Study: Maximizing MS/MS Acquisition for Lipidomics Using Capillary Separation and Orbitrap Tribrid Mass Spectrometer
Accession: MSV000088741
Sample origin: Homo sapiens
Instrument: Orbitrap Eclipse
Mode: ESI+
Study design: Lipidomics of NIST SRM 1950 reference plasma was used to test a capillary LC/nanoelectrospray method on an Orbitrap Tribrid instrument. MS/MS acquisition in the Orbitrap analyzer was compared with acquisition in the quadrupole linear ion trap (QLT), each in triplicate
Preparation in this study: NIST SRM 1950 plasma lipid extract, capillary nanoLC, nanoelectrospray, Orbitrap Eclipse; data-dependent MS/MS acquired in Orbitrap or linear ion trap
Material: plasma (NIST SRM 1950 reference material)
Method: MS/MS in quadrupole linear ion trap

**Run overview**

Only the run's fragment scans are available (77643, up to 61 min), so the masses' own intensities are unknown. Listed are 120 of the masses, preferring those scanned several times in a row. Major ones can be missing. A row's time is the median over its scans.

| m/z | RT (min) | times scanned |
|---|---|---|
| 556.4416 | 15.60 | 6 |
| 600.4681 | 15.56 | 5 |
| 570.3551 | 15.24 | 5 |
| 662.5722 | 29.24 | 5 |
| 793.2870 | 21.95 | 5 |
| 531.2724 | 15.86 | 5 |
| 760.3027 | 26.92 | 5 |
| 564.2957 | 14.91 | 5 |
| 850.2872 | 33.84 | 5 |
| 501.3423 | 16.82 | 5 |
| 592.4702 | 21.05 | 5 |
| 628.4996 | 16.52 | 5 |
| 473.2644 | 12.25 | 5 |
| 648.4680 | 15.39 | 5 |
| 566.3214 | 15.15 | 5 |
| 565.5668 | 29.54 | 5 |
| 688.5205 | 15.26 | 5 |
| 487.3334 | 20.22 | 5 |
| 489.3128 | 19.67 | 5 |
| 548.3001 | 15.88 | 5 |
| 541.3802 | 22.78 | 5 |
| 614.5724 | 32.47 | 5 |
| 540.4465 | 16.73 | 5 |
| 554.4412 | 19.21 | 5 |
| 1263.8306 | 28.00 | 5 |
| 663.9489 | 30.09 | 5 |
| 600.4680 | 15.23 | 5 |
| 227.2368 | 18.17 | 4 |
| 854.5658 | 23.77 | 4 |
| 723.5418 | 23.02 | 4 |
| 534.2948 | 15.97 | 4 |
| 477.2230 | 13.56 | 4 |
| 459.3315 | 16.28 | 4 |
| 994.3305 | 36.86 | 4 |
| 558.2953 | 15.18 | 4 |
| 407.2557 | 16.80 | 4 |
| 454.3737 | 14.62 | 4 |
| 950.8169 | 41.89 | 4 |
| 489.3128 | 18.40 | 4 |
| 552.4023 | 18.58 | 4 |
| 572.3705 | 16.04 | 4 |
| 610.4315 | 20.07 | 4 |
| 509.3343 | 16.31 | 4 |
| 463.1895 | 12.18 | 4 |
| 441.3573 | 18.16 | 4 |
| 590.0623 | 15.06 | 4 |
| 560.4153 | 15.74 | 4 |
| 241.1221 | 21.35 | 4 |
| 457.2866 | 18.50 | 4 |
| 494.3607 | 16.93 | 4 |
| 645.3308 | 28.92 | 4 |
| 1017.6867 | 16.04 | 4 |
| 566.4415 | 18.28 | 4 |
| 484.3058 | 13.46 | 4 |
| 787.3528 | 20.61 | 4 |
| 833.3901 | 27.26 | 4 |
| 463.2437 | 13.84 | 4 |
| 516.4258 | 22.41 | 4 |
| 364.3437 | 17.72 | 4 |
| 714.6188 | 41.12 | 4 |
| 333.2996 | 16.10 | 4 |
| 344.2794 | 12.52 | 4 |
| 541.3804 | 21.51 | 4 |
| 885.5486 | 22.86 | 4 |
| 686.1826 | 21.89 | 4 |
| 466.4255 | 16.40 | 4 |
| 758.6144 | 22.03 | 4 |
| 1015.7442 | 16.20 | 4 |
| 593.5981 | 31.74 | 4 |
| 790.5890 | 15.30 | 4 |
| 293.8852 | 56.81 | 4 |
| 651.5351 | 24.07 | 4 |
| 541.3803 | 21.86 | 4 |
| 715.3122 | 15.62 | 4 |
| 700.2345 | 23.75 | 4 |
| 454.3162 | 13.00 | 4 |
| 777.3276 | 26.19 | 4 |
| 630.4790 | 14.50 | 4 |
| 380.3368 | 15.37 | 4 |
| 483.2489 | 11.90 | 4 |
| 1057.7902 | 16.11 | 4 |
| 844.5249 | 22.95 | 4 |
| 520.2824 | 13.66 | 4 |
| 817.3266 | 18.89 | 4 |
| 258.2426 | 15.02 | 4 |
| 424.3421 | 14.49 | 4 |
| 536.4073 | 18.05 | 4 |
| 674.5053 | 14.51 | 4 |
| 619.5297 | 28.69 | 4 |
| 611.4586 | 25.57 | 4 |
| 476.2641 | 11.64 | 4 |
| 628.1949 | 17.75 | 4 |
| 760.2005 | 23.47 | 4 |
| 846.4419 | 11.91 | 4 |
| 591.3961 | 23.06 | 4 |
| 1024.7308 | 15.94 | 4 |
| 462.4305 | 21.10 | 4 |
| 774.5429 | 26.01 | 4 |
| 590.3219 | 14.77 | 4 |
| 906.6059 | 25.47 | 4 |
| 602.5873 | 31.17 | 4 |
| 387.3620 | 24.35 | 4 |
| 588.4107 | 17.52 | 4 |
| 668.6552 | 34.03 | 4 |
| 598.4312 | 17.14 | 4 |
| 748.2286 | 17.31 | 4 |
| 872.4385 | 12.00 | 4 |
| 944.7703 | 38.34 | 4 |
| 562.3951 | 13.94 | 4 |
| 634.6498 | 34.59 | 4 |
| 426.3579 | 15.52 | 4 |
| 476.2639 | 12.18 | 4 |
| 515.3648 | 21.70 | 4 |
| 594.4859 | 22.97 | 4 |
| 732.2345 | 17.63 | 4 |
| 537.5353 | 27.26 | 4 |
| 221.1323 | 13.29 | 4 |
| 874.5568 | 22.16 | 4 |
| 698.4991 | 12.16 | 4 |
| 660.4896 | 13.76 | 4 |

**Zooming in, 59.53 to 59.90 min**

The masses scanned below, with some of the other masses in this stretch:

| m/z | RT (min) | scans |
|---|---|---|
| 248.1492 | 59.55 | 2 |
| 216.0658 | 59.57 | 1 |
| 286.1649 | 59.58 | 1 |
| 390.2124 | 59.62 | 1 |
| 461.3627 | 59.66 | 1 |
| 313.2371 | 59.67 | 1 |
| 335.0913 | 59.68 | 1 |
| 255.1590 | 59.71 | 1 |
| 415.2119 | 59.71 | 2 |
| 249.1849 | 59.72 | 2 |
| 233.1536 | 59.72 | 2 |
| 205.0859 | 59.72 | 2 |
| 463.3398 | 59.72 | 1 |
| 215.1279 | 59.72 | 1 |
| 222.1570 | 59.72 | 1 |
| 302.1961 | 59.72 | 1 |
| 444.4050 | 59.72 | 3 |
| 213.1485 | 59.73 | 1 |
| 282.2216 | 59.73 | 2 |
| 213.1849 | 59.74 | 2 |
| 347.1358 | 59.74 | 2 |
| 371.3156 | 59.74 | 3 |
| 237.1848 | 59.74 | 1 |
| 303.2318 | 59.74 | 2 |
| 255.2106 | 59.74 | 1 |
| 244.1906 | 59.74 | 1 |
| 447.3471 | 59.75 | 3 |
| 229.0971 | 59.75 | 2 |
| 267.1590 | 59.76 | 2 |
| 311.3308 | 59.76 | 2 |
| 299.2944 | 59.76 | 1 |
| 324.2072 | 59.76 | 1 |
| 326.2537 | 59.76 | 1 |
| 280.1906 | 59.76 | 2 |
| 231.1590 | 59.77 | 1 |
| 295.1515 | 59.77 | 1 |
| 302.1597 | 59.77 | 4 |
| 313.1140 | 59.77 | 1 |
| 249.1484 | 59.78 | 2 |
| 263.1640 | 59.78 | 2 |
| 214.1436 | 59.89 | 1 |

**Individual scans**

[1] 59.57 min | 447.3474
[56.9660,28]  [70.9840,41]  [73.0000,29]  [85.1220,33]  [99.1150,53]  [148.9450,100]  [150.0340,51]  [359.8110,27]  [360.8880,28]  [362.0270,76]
Ion formula C28H47O4+; adduct and structure open. This scan alone may not settle the call. Some main peaks are unassigned, so the spectrum may be mixed.

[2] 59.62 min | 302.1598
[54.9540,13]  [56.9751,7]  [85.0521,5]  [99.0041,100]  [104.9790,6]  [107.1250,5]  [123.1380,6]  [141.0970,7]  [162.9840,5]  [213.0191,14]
Ion formula C14H24NO6+; adduct and structure open. This scan alone may not settle the call. Some main peaks are unassigned, so the spectrum may be mixed.

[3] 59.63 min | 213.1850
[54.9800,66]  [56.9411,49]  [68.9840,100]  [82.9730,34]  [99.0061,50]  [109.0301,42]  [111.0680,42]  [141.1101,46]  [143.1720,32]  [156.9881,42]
Tentative composition C13H25O2+. Some main peaks are unassigned, so the spectrum may be mixed.

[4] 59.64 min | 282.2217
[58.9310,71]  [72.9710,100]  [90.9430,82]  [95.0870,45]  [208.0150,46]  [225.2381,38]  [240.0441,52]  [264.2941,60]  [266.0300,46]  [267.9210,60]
No formula scored well. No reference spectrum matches.

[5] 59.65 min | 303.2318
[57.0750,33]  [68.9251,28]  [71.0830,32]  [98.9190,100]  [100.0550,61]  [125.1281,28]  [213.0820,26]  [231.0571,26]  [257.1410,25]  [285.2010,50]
Tentative composition C20H31O2+. Some main peaks are unassigned, so the spectrum may be mixed.

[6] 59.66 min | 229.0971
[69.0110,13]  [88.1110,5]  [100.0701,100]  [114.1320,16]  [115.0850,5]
Tentative composition C13H13N2O2+. This scan alone may not settle the call. Some main peaks are unassigned, so the spectrum may be mixed.

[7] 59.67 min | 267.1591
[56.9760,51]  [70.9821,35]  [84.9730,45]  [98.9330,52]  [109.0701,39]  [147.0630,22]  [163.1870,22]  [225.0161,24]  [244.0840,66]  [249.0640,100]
Tentative composition C15H23O4+. Some main peaks are unassigned, so the spectrum may be mixed.

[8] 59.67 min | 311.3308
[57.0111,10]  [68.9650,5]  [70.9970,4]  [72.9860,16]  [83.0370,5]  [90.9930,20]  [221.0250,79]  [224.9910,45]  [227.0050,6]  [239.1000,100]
Likely siloxane background ion. This scan alone may not settle the call. Confidence 0.93.

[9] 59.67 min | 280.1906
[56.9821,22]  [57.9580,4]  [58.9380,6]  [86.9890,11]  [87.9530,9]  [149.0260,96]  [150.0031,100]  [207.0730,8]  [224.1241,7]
Tentative composition C16H26NO3+. Some main peaks are unassigned, so the spectrum may be mixed.

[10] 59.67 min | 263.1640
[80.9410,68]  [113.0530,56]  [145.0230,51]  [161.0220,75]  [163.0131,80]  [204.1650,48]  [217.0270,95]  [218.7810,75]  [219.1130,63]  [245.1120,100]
No formula scored well. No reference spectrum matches.

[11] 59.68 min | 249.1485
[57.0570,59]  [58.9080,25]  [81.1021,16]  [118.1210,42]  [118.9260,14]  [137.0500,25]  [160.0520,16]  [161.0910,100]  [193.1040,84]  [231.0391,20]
Tentative composition C15H21O3+. Some main peaks are unassigned, so the spectrum may be mixed.

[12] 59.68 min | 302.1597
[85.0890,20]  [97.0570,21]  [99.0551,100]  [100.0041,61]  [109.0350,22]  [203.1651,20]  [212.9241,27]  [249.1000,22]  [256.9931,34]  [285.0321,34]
Ion formula C14H24NO6+; adduct and structure open. This scan alone may not settle the call. Some main peaks are unassigned, so the spectrum may be mixed.

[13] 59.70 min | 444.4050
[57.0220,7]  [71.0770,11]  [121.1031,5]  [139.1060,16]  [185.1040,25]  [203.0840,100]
Ion formula C26H54NO4+; adduct and structure open. This scan alone may not settle the call.

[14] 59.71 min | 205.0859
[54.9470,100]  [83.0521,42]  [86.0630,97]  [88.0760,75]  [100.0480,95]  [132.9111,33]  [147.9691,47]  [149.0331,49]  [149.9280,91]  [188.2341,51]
Tentative composition C12H13O3+. This scan alone may not settle the call. Some main peaks are unassigned, so the spectrum may be mixed.

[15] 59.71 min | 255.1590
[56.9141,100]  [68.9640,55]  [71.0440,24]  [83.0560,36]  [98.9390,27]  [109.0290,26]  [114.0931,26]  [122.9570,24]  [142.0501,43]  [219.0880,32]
No formula scored well. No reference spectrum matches.

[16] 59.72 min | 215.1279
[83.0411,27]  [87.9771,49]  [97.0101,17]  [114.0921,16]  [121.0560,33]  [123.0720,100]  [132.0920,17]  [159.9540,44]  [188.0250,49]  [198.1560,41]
No formula scored well. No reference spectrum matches.

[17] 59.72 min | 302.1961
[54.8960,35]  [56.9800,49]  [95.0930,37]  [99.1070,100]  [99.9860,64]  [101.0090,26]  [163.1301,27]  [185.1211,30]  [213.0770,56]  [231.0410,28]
Tentative composition C15H28NO5+. Some main peaks are unassigned, so the spectrum may be mixed.

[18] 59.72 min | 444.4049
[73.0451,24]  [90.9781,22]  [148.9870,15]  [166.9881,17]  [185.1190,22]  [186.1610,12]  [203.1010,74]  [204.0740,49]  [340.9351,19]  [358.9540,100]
Tentative composition C26H54NO4+. Some main peaks are unassigned, so the spectrum may be mixed.

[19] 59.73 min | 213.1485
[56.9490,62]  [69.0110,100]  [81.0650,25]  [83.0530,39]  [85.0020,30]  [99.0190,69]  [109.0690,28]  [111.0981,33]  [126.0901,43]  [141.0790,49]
Tentative composition C12H21O3+. Another ion of the same compound would help confirm this. Some main peaks are unassigned, so the spectrum may be mixed.

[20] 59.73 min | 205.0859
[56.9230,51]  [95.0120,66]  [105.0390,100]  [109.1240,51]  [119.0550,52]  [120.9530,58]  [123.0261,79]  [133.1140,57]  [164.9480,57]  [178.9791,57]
Tentative composition C12H13O3+. Some main peaks are unassigned, so the spectrum may be mixed.

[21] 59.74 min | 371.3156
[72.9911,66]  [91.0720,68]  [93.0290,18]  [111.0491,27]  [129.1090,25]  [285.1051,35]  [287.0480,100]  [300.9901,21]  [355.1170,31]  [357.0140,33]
Tentative composition C22H43O4+. Some main peaks are unassigned, so the spectrum may be mixed.

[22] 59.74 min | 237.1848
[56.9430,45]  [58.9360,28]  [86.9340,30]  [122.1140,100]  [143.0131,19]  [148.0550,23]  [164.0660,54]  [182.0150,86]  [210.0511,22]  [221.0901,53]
Tentative composition C15H25O2+. Some main peaks are unassigned, so the spectrum may be mixed.

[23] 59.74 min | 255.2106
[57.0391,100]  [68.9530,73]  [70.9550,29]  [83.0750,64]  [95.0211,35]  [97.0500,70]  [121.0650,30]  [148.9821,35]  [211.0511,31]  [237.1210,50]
No formula scored well. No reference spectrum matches.

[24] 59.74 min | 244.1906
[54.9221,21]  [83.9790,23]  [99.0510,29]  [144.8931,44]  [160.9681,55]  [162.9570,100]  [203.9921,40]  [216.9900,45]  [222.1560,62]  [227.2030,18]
Tentative composition C13H26NO3+. Some main peaks are unassigned, so the spectrum may be mixed.

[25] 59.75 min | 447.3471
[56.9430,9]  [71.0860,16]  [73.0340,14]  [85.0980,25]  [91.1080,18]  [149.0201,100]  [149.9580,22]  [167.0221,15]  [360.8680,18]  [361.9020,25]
Likely formula C28H46O4 ([M+H]+, ion C28H47O4+). Some main peaks are unassigned, so the spectrum may be mixed.

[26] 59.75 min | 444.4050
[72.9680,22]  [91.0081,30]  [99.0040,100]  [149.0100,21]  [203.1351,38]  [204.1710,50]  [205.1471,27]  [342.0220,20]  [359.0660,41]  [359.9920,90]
Tentative composition C26H54NO4+. Some main peaks are unassigned, so the spectrum may be mixed.

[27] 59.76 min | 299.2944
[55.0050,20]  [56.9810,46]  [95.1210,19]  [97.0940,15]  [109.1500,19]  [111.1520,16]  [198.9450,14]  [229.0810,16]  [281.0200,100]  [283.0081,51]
Tentative composition C19H39O2+.

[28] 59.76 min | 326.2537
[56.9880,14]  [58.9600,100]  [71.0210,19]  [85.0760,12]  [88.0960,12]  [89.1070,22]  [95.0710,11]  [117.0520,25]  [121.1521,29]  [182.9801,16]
No formula scored well. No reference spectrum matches.

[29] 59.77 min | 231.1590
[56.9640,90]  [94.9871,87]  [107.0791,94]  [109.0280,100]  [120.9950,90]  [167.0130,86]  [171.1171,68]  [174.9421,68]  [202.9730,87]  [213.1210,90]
Tentative composition C12H23O4+. Some main peaks are unassigned, so the spectrum may be mixed.

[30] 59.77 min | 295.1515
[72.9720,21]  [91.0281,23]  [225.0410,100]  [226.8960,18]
Tentative composition C14H24NaO5+. Another ion of the same compound would help confirm this. Some main peaks are unassigned, so the spectrum may be mixed.

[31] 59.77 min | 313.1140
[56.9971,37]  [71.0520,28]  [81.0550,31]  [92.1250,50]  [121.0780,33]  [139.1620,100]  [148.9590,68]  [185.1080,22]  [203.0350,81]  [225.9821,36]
No formula scored well. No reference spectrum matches.

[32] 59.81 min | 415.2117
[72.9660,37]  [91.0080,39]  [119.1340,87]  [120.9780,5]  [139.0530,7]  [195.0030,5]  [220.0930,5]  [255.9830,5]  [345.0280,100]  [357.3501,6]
Tentative composition C24H31O6+. This scan alone may not settle the call. Some main peaks are unassigned, so the spectrum may be mixed.

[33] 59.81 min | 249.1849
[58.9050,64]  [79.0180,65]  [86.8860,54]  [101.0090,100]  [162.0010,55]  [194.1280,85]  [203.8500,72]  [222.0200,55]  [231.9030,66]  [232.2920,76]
Tentative composition C16H25O2+. Some main peaks are unassigned, so the spectrum may be mixed.

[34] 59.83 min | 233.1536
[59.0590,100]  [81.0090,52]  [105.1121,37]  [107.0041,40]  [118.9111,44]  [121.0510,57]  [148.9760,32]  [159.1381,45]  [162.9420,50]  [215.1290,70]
Tentative composition C15H21O2+. Some main peaks are unassigned, so the spectrum may be mixed.

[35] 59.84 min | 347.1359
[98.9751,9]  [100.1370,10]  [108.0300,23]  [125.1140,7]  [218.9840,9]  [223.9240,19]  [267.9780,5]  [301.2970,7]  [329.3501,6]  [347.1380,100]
No formula scored well. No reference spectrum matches.

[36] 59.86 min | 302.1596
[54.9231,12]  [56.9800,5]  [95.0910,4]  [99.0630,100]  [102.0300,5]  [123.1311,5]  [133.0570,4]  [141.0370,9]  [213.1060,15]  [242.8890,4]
Ion formula C14H24NO6+; adduct and structure open. This scan alone may not settle the call. Some main peaks are unassigned, so the spectrum may be mixed.

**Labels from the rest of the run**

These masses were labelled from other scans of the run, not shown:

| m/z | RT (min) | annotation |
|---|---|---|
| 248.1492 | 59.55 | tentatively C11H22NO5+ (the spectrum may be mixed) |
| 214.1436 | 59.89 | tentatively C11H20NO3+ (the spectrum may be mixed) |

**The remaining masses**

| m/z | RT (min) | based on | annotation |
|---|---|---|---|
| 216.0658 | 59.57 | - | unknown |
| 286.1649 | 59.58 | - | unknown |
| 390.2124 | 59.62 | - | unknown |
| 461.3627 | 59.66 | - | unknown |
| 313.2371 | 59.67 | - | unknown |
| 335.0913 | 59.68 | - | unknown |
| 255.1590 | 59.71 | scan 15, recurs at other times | unknown (perhaps background, or a peak's tail) |
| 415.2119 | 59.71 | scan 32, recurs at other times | tentatively C24H31O6+ (the spectrum may be mixed) (perhaps background, or a peak's tail) |
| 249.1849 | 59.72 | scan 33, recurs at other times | tentatively C16H25O2+ (the spectrum may be mixed) (perhaps background, or a peak's tail) |
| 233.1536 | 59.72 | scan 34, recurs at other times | tentatively C15H21O2+ (the spectrum may be mixed) (perhaps background, or a peak's tail) |
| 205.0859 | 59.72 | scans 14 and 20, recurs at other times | tentatively C12H13O3+ (the spectrum may be mixed) (perhaps background, or a peak's tail) |
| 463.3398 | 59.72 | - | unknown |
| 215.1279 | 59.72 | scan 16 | unknown |
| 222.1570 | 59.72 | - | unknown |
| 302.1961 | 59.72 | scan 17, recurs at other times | tentatively C15H28NO5+ (the spectrum may be mixed) (perhaps background, or a peak's tail) |
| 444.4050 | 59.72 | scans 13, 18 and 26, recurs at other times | probably C26H54NO4+ (perhaps background, or a peak's tail) |
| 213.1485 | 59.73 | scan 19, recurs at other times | tentatively C12H21O3+ (the spectrum may be mixed) (perhaps background, or a peak's tail) |
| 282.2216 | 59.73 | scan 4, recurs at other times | unknown (perhaps background, or a peak's tail) |
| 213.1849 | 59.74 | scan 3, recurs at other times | tentatively C13H25O2+ (the spectrum may be mixed) (perhaps background, or a peak's tail) |
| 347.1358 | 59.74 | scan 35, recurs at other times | unknown (perhaps background, or a peak's tail) |
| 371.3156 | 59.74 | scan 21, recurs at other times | tentatively C22H43O4+ (the spectrum may be mixed) (perhaps background, or a peak's tail) |
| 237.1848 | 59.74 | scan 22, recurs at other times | tentatively C15H25O2+ (the spectrum may be mixed) (perhaps background, or a peak's tail) |
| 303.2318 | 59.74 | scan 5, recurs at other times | tentatively C20H31O2+ (the spectrum may be mixed) (perhaps background, or a peak's tail) |
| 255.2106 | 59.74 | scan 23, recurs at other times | unknown (perhaps background, or a peak's tail) |
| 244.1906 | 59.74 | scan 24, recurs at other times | tentatively C13H26NO3+ (the spectrum may be mixed) (perhaps background, or a peak's tail) |
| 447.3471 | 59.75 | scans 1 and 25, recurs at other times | probably C28H46O4 [M+H]+ (the spectrum may be mixed) (perhaps background, or a peak's tail) |
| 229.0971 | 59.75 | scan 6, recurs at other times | tentatively C13H13N2O2+ (the spectrum may be mixed) (perhaps background, or a peak's tail) |
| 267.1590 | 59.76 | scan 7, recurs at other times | tentatively C15H23O4+ (the spectrum may be mixed) (perhaps background, or a peak's tail) |
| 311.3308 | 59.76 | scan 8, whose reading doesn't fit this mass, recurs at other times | unknown (perhaps background, or a peak's tail) |
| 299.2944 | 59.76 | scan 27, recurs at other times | tentatively C19H39O2+ (perhaps background, or a peak's tail) |
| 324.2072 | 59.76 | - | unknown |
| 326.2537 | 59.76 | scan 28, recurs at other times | unknown (perhaps background, or a peak's tail) |
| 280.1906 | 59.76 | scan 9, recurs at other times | tentatively C16H26NO3+ (the spectrum may be mixed) (perhaps background, or a peak's tail) |
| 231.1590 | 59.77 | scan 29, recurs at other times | tentatively C12H23O4+ (the spectrum may be mixed) (perhaps background, or a peak's tail) |
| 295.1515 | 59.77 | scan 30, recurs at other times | tentatively C14H24NaO5+ (the spectrum may be mixed) (perhaps background, or a peak's tail) |
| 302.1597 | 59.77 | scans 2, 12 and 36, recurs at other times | probably C14H24NO6+ (the spectrum may be mixed) (perhaps background, or a peak's tail) |
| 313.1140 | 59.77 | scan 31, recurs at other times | unknown (perhaps background, or a peak's tail) |
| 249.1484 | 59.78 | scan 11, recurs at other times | tentatively C15H21O3+ (the spectrum may be mixed) (perhaps background, or a peak's tail) |
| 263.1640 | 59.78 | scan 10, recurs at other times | unknown (perhaps background, or a peak's tail) |